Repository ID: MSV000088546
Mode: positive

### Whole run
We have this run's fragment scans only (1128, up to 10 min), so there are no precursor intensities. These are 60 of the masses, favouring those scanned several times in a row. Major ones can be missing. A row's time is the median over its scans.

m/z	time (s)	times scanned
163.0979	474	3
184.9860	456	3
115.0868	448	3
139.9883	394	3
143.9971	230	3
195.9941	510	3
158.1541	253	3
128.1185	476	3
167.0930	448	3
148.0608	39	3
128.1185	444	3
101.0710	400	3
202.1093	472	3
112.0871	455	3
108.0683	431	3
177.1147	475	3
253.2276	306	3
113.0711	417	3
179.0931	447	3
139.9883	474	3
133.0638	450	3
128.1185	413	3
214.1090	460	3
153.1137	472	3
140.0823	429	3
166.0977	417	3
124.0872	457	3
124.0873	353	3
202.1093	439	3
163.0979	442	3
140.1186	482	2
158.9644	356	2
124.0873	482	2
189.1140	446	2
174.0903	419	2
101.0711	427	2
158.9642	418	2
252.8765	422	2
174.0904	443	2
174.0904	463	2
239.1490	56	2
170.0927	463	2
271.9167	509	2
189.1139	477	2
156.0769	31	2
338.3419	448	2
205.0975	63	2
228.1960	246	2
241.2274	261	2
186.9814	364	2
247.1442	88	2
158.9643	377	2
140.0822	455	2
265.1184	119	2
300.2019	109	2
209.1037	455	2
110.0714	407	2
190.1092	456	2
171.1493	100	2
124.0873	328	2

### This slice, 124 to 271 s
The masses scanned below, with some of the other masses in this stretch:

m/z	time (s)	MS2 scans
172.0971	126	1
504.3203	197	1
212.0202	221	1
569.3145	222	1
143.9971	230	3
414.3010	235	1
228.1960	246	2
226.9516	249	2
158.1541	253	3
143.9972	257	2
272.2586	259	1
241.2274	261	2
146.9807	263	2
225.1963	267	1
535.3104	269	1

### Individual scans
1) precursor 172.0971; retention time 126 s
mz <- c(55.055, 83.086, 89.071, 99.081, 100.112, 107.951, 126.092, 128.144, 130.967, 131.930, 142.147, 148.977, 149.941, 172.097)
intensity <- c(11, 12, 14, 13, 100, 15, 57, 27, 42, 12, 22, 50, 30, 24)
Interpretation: C8H14NO3+; most likely C8H13NO3 as [M+H]+. No structure assigned.

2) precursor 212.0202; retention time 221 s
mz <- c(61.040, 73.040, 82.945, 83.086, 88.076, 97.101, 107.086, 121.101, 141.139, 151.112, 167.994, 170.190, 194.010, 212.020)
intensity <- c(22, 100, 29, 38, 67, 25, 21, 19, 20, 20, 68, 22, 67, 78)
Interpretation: Ion formula probably C9H10NOS2+. This spectrum alone may not be enough to confirm it. Some main peaks are unassigned, so the spectrum may be mixed.

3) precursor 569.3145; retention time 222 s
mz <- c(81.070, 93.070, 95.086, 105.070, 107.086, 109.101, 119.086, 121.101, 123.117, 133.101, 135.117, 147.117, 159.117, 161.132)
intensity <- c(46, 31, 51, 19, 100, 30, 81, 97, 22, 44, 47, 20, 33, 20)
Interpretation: Tentative formulas, best first: C30H49O8S+ 0.70; C24H50NaO13+ 0.27. Under C30H49O8S+: assigned product ions: 161.132 C12H17+, 159.117 C12H15+, 147.117 C11H15+, 135.117 C10H15+, 133.101 C10H13+, 123.117 C9H15+, 121.101 C9H13+, 119.086 C9H11+, 109.101 C8H13+, 107.086 C8H11+, 105.070 C8H9+, 95.086 C7H11+, 93.070 C7H9+, 81.070 C6H9+. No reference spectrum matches.

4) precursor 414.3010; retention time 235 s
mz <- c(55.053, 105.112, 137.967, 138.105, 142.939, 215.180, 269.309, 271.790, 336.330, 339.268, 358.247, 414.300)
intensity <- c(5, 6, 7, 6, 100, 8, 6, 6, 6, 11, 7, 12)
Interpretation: The ion is C26H40NO3+. A better scan would help confirm this. Some main peaks are unassigned, so the spectrum may be mixed.

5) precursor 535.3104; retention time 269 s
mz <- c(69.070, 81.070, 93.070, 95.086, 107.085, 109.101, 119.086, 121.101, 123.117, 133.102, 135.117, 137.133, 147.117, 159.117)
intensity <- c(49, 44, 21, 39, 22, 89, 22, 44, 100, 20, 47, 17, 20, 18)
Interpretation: Low-mass fragments fit 159.117 C12H15+, 147.117 C11H15+, 137.133 C10H17+, 135.117 C10H15+, 133.102 C10H13+, 123.117 C9H15+, 121.101 C9H13+, 119.086 C9H11+, 109.101 C8H13+, 107.085 C8H11+, 95.086 C7H11+, 93.070 C7H9+, 81.070 C6H9+, 69.070 C5H9+. Tentative formulas, best first: C26H47O11+ 0.33. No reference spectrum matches.

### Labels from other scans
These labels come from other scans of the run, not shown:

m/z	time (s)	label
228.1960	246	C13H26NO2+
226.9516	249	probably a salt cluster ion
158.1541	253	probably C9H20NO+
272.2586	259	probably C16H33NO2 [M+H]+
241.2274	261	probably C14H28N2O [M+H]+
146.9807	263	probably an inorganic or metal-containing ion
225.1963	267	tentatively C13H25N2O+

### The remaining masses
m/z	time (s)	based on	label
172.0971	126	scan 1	probably C8H13NO3 [M+H]+
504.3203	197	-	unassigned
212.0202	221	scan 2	tentatively C9H10NOS2+ (the spectrum may be mixed)
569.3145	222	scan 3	unassigned
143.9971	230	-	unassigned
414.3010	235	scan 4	probably C26H40NO3+ (the spectrum may be mixed)
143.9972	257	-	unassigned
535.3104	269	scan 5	unassigned